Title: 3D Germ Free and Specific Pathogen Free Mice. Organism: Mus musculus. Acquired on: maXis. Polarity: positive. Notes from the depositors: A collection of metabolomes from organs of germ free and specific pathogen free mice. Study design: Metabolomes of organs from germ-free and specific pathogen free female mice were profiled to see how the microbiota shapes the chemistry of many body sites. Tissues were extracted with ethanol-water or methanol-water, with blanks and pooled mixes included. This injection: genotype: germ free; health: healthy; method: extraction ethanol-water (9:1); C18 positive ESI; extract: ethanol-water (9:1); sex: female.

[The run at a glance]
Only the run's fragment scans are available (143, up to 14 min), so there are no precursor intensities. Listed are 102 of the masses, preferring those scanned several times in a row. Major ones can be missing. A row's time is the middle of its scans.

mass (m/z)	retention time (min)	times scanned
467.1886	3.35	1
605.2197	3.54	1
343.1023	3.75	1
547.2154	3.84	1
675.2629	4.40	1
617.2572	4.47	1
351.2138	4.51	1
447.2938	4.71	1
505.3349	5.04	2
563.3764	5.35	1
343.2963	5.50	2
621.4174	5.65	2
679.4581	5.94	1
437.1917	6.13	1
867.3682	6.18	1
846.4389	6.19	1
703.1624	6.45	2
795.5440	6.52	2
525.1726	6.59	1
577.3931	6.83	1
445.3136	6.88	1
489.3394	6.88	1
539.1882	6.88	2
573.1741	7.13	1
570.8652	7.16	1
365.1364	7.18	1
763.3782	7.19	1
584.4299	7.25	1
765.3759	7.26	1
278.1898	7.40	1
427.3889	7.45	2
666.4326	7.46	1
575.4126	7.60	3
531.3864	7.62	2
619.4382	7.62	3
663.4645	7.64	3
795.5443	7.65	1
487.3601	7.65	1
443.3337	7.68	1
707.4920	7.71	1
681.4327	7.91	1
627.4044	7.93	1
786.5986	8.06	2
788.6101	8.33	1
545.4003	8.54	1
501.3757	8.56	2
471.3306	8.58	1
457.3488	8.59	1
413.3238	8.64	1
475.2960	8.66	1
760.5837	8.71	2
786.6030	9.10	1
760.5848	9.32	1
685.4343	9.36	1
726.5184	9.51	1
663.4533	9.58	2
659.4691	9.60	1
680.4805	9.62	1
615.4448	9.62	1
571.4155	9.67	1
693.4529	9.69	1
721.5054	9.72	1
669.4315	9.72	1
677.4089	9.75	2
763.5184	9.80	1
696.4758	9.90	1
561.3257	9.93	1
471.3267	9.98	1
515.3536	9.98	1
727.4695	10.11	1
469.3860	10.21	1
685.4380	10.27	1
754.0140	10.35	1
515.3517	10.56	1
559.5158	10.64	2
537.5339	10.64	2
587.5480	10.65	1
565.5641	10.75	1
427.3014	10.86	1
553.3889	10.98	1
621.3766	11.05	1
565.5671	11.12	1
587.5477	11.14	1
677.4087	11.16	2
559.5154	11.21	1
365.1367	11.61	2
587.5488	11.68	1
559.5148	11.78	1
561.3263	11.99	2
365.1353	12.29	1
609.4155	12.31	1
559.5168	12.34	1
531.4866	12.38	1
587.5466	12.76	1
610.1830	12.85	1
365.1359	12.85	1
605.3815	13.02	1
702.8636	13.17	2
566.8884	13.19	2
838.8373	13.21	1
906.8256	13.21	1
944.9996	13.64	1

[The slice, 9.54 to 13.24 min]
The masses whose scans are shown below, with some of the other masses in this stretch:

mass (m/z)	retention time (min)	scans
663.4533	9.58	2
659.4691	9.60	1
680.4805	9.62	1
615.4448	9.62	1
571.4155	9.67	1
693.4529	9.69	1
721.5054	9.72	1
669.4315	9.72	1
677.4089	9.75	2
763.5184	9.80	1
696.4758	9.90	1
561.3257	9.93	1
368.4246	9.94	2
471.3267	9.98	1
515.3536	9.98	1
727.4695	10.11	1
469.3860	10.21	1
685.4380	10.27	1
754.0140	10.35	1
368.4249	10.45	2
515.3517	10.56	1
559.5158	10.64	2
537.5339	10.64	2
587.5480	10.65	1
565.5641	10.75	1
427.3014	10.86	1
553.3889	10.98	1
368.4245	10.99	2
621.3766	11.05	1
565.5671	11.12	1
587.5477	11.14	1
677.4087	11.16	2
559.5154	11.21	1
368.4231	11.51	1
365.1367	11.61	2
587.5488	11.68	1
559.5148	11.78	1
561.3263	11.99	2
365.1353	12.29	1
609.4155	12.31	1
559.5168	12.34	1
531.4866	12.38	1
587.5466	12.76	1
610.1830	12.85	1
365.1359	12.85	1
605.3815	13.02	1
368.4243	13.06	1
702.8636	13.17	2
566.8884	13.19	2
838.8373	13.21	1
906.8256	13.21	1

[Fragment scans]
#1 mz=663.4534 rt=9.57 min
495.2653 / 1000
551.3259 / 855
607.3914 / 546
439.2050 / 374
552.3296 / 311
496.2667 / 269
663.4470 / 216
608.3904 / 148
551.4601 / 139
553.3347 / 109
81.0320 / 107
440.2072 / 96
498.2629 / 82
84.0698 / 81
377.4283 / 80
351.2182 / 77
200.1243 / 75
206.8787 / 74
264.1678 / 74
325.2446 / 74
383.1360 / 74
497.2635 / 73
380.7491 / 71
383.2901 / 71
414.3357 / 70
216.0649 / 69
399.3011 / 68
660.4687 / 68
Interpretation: [M+H]+ of C42H63O4P, probably Tris(2,4-di-tert-butylphenyl)phosphate, CC(C)(C)c1ccc(OP(=O)(Oc2ccc(C(C)(C)C)cc2C(C)(C)C)Oc2ccc(C(C)(C)C)cc2C(C)(C)C)c(C(C)(C)C)c1. Likely class: Organic phosphoric acids and derivatives.
Peak formulas, by exact mass: 399.3011 C23H44O3P+ | 439.2050 C26H32O4P+ | 495.2653 C30H40O4P+ (C12H24 lost) | 551.3259 C34H48O4P+ (C8H16 lost) | 551.4601 C41H59+ (CH5O4P lost) | 607.3914 C38H56O4P+ (C4H8 lost) | 663.4470 C42H64O4P+ (precursor)
Ranked candidates for C42H63O4P [M+H]+: Tris(2,4-di-tert-butylphenyl)phosphate, CC(C)(C)c1ccc(OP(=O)(Oc2ccc(C(C)(C)C)cc2C(C)(C)C)Oc2ccc(C(C)(C)C)cc2C(C)(C)C)c(C(C)(C)C)c1, p=0.79 | something else, p=0.21

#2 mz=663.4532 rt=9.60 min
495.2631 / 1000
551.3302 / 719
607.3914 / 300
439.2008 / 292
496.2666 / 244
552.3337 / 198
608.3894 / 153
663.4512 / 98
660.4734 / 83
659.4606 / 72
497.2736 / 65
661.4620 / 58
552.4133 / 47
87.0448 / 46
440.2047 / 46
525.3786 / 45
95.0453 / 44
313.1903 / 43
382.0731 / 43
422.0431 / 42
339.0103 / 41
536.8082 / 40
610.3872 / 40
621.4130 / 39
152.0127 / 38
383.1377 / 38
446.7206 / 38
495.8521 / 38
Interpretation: [M+H]+ of C42H63O4P, probably Tris(2,4-di-tert-butylphenyl)phosphate, CC(C)(C)c1ccc(OP(=O)(Oc2ccc(C(C)(C)C)cc2C(C)(C)C)Oc2ccc(C(C)(C)C)cc2C(C)(C)C)c(C(C)(C)C)c1. Likely class: Organic phosphoric acids and derivatives.
Peak formulas, by exact mass: 439.2008 C26H32O4P+ | 495.2631 C30H40O4P+ (C12H24 lost) | 551.3302 C34H48O4P+ (C8H16 lost) | 607.3914 C38H56O4P+ (C4H8 lost) | 663.4512 C42H64O4P+ (precursor)
Ranked candidates for C42H63O4P [M+H]+: Tris(2,4-di-tert-butylphenyl)phosphate, CC(C)(C)c1ccc(OP(=O)(Oc2ccc(C(C)(C)C)cc2C(C)(C)C)Oc2ccc(C(C)(C)C)cc2C(C)(C)C)c(C(C)(C)C)c1, p=0.80 | something else, p=0.20

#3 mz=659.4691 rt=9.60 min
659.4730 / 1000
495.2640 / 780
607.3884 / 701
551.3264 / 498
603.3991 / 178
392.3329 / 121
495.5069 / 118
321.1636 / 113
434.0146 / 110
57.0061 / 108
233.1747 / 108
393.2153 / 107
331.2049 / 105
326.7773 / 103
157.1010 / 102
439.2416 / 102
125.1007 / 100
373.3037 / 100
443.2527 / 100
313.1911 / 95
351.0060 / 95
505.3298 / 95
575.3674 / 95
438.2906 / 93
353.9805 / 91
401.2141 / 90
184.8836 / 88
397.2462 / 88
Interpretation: Tentative composition C34H68NaO10+. Another ion of the same compound would help confirm this. Some main peaks are unassigned, so the spectrum may be mixed.

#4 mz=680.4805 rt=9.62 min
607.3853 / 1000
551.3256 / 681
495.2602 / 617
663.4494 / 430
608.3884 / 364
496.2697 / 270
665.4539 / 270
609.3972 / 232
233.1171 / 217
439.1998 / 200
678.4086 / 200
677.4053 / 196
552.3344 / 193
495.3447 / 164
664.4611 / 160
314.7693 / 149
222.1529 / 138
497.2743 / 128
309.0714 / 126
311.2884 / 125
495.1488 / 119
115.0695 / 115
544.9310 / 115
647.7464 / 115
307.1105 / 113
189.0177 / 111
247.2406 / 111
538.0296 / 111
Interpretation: Comes out with scan 1, and together they fit one molecule, C42H63O4P, as [M+H]+ there and [M+NH4]+ here. The ion is then C42H67NO4P+.

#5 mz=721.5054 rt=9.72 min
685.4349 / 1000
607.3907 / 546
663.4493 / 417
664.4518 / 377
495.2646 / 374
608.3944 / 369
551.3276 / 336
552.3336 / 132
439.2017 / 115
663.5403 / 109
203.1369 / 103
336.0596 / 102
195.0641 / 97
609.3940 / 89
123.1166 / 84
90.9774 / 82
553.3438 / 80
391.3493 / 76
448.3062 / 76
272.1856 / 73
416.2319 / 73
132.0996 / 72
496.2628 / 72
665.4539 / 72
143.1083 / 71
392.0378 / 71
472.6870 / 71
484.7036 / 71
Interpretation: Tentative composition C44H70N2O4P+. Another ion of the same compound would help confirm this.

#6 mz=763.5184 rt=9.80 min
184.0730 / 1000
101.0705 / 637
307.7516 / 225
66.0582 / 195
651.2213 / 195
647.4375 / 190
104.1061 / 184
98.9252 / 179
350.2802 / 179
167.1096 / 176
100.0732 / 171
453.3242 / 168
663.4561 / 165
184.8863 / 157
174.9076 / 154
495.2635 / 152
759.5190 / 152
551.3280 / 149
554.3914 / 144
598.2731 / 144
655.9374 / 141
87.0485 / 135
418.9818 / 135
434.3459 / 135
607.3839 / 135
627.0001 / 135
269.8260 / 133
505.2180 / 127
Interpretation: By mass alone: 104.1061 C5H14NO+, 101.0705 C4H9N2O+.

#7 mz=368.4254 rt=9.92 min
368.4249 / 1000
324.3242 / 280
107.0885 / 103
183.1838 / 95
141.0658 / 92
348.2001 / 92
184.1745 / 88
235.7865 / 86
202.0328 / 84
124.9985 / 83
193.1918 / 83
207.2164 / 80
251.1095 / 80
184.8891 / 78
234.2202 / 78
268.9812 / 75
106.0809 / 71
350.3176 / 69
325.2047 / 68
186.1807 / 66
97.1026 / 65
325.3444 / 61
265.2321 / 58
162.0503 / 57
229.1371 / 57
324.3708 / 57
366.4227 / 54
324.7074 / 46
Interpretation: Tentative composition C25H54N+. This scan alone may not settle the call.

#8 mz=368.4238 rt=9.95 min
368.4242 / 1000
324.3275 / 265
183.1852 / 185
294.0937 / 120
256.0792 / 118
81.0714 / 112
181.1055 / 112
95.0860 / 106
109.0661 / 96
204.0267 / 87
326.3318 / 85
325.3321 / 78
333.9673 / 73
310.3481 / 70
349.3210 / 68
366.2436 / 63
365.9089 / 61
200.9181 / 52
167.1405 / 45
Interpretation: Tentative composition C25H54N+. This scan alone may not settle the call.

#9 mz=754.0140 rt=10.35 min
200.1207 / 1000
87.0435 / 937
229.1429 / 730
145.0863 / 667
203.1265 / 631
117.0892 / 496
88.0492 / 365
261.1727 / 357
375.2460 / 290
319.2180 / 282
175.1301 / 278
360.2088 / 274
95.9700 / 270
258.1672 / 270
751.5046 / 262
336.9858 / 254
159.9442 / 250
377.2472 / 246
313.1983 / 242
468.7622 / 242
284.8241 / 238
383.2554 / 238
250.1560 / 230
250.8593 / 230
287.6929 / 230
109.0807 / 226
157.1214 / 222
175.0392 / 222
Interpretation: By mass alone: 145.0863 C7H13O3+, 87.0435 C4H7O2+.

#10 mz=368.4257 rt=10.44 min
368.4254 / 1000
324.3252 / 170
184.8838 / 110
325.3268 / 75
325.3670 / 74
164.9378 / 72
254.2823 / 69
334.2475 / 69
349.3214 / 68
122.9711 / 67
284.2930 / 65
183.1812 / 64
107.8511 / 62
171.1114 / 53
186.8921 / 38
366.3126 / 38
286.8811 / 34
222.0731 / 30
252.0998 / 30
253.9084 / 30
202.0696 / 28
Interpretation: Tentative composition C25H54N+. This scan alone may not settle the call.

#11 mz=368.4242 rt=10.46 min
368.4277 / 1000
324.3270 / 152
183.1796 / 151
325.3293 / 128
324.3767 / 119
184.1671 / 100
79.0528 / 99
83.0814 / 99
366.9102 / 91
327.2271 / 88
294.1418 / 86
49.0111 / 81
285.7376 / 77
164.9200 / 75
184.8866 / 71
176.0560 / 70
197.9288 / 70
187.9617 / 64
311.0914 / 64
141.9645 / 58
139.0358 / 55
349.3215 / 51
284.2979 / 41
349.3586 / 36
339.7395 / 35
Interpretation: Tentative composition C25H54N+.

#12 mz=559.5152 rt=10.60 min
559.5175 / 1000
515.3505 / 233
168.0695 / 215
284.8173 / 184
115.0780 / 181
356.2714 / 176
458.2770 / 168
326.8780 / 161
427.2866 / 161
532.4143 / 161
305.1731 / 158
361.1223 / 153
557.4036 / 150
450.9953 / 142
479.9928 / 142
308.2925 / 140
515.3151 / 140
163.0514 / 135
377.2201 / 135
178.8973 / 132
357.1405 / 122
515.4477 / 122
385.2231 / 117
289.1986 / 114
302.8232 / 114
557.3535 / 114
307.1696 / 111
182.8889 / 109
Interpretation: Tentative composition C34H68N2NaO2+. Another ion of the same compound would help confirm this. Some main peaks are unassigned, so the spectrum may be mixed.

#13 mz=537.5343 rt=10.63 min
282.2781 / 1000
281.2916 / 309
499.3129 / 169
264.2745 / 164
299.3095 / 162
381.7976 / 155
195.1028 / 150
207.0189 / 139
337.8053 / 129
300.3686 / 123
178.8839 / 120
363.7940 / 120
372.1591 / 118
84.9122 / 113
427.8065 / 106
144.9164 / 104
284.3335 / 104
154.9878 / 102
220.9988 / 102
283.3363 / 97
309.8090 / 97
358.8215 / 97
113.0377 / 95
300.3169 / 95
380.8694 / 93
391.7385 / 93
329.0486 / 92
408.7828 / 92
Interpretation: Tentative composition C34H69N2O2+. Some main peaks are unassigned, so the spectrum may be mixed.

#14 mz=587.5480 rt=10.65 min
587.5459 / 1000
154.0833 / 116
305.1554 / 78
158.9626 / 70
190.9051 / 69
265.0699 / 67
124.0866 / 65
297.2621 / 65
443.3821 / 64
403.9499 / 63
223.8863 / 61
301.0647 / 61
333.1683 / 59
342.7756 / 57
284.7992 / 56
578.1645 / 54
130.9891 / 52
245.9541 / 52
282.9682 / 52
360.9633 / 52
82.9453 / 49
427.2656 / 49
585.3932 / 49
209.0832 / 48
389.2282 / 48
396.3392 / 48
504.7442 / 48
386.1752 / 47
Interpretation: Tentative composition C36H72N2NaO2+. Another ion of the same compound would help confirm this.

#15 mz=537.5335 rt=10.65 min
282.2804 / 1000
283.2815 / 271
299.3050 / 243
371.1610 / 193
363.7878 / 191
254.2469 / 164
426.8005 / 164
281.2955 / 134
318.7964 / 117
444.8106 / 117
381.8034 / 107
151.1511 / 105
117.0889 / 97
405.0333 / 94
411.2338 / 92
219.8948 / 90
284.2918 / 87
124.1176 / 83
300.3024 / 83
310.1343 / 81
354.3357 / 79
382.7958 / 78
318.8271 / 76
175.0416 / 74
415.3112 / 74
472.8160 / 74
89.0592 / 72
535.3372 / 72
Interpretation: Ion C34H69N2O2+, likely [M+H]+ of C34H68N2O2; structure open.
Peak formulas, by exact mass: 254.2469 C16H32NO+ | 281.2955 C18H37N2+ | 282.2804 C18H36NO+ | 299.3050 C18H39N2O+ | 354.3357 C22H44NO2+ (C12H25N lost)
Ranked candidates for C34H68N2O2 [M+H]+: N-[2-(hexadecanoylamino)ethyl]hexadecanamide, CCCCCCCCCCCCCCCC(=O)NCCNC(=O)CCCCCCCCCCCCCCC, p=0.38 | 2-hexyl-N-[2-(2-hexyldecanoylamino)ethyl]decanamide, CCCCCCCCC(CCCCCC)C(=O)NCCNC(=O)C(CCCCCC)CCCCCCCC, p=0.04 | something else, p=0.58

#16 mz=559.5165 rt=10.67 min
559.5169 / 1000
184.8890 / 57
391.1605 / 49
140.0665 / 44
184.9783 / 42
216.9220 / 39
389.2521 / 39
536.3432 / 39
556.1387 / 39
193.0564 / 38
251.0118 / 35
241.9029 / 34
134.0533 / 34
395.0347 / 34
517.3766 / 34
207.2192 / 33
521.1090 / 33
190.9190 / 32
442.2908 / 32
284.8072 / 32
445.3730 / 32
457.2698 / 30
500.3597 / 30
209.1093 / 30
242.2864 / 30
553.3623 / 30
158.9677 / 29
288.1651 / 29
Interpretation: Comes out with scan 15, and together they fit one molecule, C34H68N2O2, as [M+H]+ there and [M+Na]+ here. That would make the ion C34H68N2NaO2+.

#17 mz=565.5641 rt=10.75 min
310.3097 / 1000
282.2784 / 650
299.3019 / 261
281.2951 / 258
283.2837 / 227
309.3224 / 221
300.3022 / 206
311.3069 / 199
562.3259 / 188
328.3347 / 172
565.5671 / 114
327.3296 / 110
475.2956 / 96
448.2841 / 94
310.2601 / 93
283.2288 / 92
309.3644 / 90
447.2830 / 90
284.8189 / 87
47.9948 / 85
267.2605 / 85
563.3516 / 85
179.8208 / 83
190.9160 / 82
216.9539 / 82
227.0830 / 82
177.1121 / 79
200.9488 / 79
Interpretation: Tentative composition C36H73N2O2+.
Peak formulas, by exact mass: 281.2951 C18H37N2+ | 282.2784 C18H36NO+ | 310.3097 C20H40NO+ | 311.3069 C19H39N2O+ | 565.5671 C36H73N2O2+ (precursor)
Ranked candidates for C36H72N2O2 [M+H]+: N-[2-(hexadecanoylamino)ethyl]octadecanamide, CCCCCCCCCCCCCCCCCC(=O)NCCNC(=O)CCCCCCCCCCCCCCC, p=0.29 | something else, p=0.71

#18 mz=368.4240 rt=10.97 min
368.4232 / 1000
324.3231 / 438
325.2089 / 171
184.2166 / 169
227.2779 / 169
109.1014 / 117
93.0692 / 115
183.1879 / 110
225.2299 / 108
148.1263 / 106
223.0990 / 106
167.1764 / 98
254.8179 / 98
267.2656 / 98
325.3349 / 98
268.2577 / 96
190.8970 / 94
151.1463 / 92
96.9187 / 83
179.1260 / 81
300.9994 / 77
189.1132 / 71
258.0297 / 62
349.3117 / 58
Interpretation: Tentative composition C25H54N+. This scan alone may not settle the call. Some main peaks are unassigned, so the spectrum may be mixed.

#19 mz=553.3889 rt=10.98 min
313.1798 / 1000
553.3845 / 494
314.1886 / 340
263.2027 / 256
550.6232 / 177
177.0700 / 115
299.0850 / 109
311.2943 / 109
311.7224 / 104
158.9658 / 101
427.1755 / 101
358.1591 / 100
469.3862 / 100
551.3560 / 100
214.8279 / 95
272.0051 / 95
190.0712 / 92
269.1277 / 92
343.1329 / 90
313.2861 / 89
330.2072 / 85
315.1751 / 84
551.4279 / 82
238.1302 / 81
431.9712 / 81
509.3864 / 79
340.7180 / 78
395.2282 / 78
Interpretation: [M+Na]+ of C33H54O5; a weak lead is vitamin e succinate, Cc1c(C)c2c(c(C)c1OC(=O)CCC(=O)O)CCC(C)(CCCC(C)CCCC(C)CCCC(C)C)O2 or something close to it. This scan alone may not settle the call.
Peak formulas, by exact mass: 177.0700 C14H9+ | 311.2943 C20H39O2+ | 313.1798 C20H25O3+ | 314.1886 C20H26O3+• | 553.3845 C33H54NaO5+ (precursor)
Ranked candidates for C33H54O5 [M+Na]+: vitamin e succinate, Cc1c(C)c2c(c(C)c1OC(=O)CCC(=O)O)CCC(C)(CCCC(C)CCCC(C)CCCC(C)C)O2, p=0.36 | CC(=O)Oc1c(C)c(C)c2c(c1C)CC(OC(C)=O)C(C)(CCCC(C)CCCC(C)CCCC(C)C)O2, p=0.03 | something else, p=0.61

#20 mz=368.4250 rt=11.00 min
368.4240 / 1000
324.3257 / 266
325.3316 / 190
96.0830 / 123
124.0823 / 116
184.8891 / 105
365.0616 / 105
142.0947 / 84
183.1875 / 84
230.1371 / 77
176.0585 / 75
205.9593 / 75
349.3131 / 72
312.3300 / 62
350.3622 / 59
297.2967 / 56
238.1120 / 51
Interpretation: Tentative composition C25H54N+. This scan alone may not settle the call.

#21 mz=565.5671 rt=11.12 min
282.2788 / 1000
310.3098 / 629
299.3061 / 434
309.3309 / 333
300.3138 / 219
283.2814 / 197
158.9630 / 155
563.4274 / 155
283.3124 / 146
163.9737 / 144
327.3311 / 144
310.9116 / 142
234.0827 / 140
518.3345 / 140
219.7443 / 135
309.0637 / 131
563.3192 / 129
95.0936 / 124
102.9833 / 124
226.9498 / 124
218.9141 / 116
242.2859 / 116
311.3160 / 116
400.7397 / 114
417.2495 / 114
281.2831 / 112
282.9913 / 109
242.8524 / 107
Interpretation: Tentative composition C36H73N2O2+.

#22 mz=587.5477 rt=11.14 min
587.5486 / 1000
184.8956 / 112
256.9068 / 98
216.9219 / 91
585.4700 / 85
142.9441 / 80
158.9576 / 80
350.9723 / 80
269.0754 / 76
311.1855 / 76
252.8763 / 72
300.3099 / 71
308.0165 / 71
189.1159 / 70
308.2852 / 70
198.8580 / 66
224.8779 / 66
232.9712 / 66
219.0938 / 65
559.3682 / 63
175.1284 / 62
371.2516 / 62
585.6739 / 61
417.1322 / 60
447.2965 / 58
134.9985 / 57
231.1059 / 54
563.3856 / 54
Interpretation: Tentative composition C36H72N2NaO2+. Another ion of the same compound would help confirm this.

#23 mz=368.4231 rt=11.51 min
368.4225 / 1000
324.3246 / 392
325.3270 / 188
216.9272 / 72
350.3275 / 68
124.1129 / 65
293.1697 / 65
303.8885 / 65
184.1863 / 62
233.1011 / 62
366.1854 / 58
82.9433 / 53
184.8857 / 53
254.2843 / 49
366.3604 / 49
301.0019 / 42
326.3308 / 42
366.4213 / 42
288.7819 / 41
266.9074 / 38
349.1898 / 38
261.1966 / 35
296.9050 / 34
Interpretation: Tentative composition C25H54N+. This scan alone may not settle the call.

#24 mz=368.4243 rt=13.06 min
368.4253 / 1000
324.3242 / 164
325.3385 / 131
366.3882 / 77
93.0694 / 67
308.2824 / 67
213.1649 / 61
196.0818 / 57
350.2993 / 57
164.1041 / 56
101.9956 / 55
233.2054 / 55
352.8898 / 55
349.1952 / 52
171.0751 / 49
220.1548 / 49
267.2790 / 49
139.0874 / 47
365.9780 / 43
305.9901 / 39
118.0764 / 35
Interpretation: Tentative composition C25H54N+. This scan alone may not settle the call.

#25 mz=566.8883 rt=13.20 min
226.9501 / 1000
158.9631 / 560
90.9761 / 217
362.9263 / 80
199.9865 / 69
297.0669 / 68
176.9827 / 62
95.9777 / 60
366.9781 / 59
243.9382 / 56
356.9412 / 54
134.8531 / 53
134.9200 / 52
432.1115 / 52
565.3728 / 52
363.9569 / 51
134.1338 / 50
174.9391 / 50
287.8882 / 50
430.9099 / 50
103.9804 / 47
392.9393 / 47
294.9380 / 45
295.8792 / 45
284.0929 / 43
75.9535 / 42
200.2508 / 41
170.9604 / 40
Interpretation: Likely salt cluster ion.

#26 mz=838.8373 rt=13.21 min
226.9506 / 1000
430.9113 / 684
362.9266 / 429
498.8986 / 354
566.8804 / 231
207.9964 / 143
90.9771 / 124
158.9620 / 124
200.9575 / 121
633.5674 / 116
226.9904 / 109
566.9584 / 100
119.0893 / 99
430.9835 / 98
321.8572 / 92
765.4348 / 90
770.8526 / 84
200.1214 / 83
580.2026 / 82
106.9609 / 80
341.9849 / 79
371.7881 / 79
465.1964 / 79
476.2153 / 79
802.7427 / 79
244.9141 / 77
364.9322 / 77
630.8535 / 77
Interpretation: Likely salt cluster ion. This scan alone may not settle the call.

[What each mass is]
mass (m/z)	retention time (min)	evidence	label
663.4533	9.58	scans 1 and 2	likely Tris(2,4-di-tert-butylphenyl)phosphate, C42H63O4P [M+H]+, usually a lab contaminant
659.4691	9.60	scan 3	tentatively C34H68NaO10+ (the spectrum may be mixed)
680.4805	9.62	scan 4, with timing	probably [M+NH4]+ of the molecule that gives 663.4533 (likely Tris(2,4-di-tert-butylphenyl)phosphate), usually a lab contaminant
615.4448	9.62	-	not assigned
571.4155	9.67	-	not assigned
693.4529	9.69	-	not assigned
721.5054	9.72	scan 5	tentatively C44H70N2O4P+
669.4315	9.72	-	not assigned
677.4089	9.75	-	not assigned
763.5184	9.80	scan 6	not assigned
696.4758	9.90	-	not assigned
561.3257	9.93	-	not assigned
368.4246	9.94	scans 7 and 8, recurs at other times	tentatively C25H54N+ (perhaps background, or a peak's tail)
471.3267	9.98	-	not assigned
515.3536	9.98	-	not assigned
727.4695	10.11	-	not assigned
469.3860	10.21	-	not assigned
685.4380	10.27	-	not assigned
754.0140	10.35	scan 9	not assigned
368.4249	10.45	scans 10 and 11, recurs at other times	tentatively C25H54N+ (perhaps background, or a peak's tail)
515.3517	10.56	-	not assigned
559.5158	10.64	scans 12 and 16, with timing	probably [M+Na]+ of the molecule that gives 537.5339 (C34H68N2O2)
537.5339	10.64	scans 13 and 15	probably C34H68N2O2 [M+H]+
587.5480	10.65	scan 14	tentatively C36H72N2NaO2+
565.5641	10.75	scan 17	tentatively C36H73N2O2+
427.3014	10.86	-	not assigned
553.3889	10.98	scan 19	tentatively vitamin e succinate or an isomer, C33H54O5 [M+Na]+
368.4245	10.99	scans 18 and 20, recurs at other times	tentatively C25H54N+ (the spectrum may be mixed) (perhaps background, or a peak's tail)
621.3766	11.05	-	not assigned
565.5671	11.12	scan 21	tentatively C36H73N2O2+
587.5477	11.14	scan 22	tentatively C36H72N2NaO2+
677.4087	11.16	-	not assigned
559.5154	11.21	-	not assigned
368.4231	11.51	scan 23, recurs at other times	tentatively C25H54N+ (perhaps background, or a peak's tail)
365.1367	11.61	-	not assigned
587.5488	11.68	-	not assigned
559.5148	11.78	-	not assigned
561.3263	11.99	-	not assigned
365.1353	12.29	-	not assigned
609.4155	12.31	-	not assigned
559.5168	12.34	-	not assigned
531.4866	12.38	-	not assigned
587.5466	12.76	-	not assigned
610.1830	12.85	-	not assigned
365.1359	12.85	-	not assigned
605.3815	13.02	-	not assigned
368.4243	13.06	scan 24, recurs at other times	tentatively C25H54N+ (perhaps background, or a peak's tail)
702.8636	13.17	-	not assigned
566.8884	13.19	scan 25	probably a salt cluster ion
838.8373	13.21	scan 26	probably a salt cluster ion
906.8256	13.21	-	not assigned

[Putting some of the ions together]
- At 9.58 min, 2 masses probably come from one molecule, likely Tris(2,4-di-tert-butylphenyl)phosphate (C42H63O4P), usually a lab contaminant: 663.4533 [M+H]+ and 680.4805 [M+NH4]+.
- At 10.64 min, 2 masses probably come from one molecule, C34H68N2O2: 537.5339 [M+H]+ and 559.5158 [M+Na]+.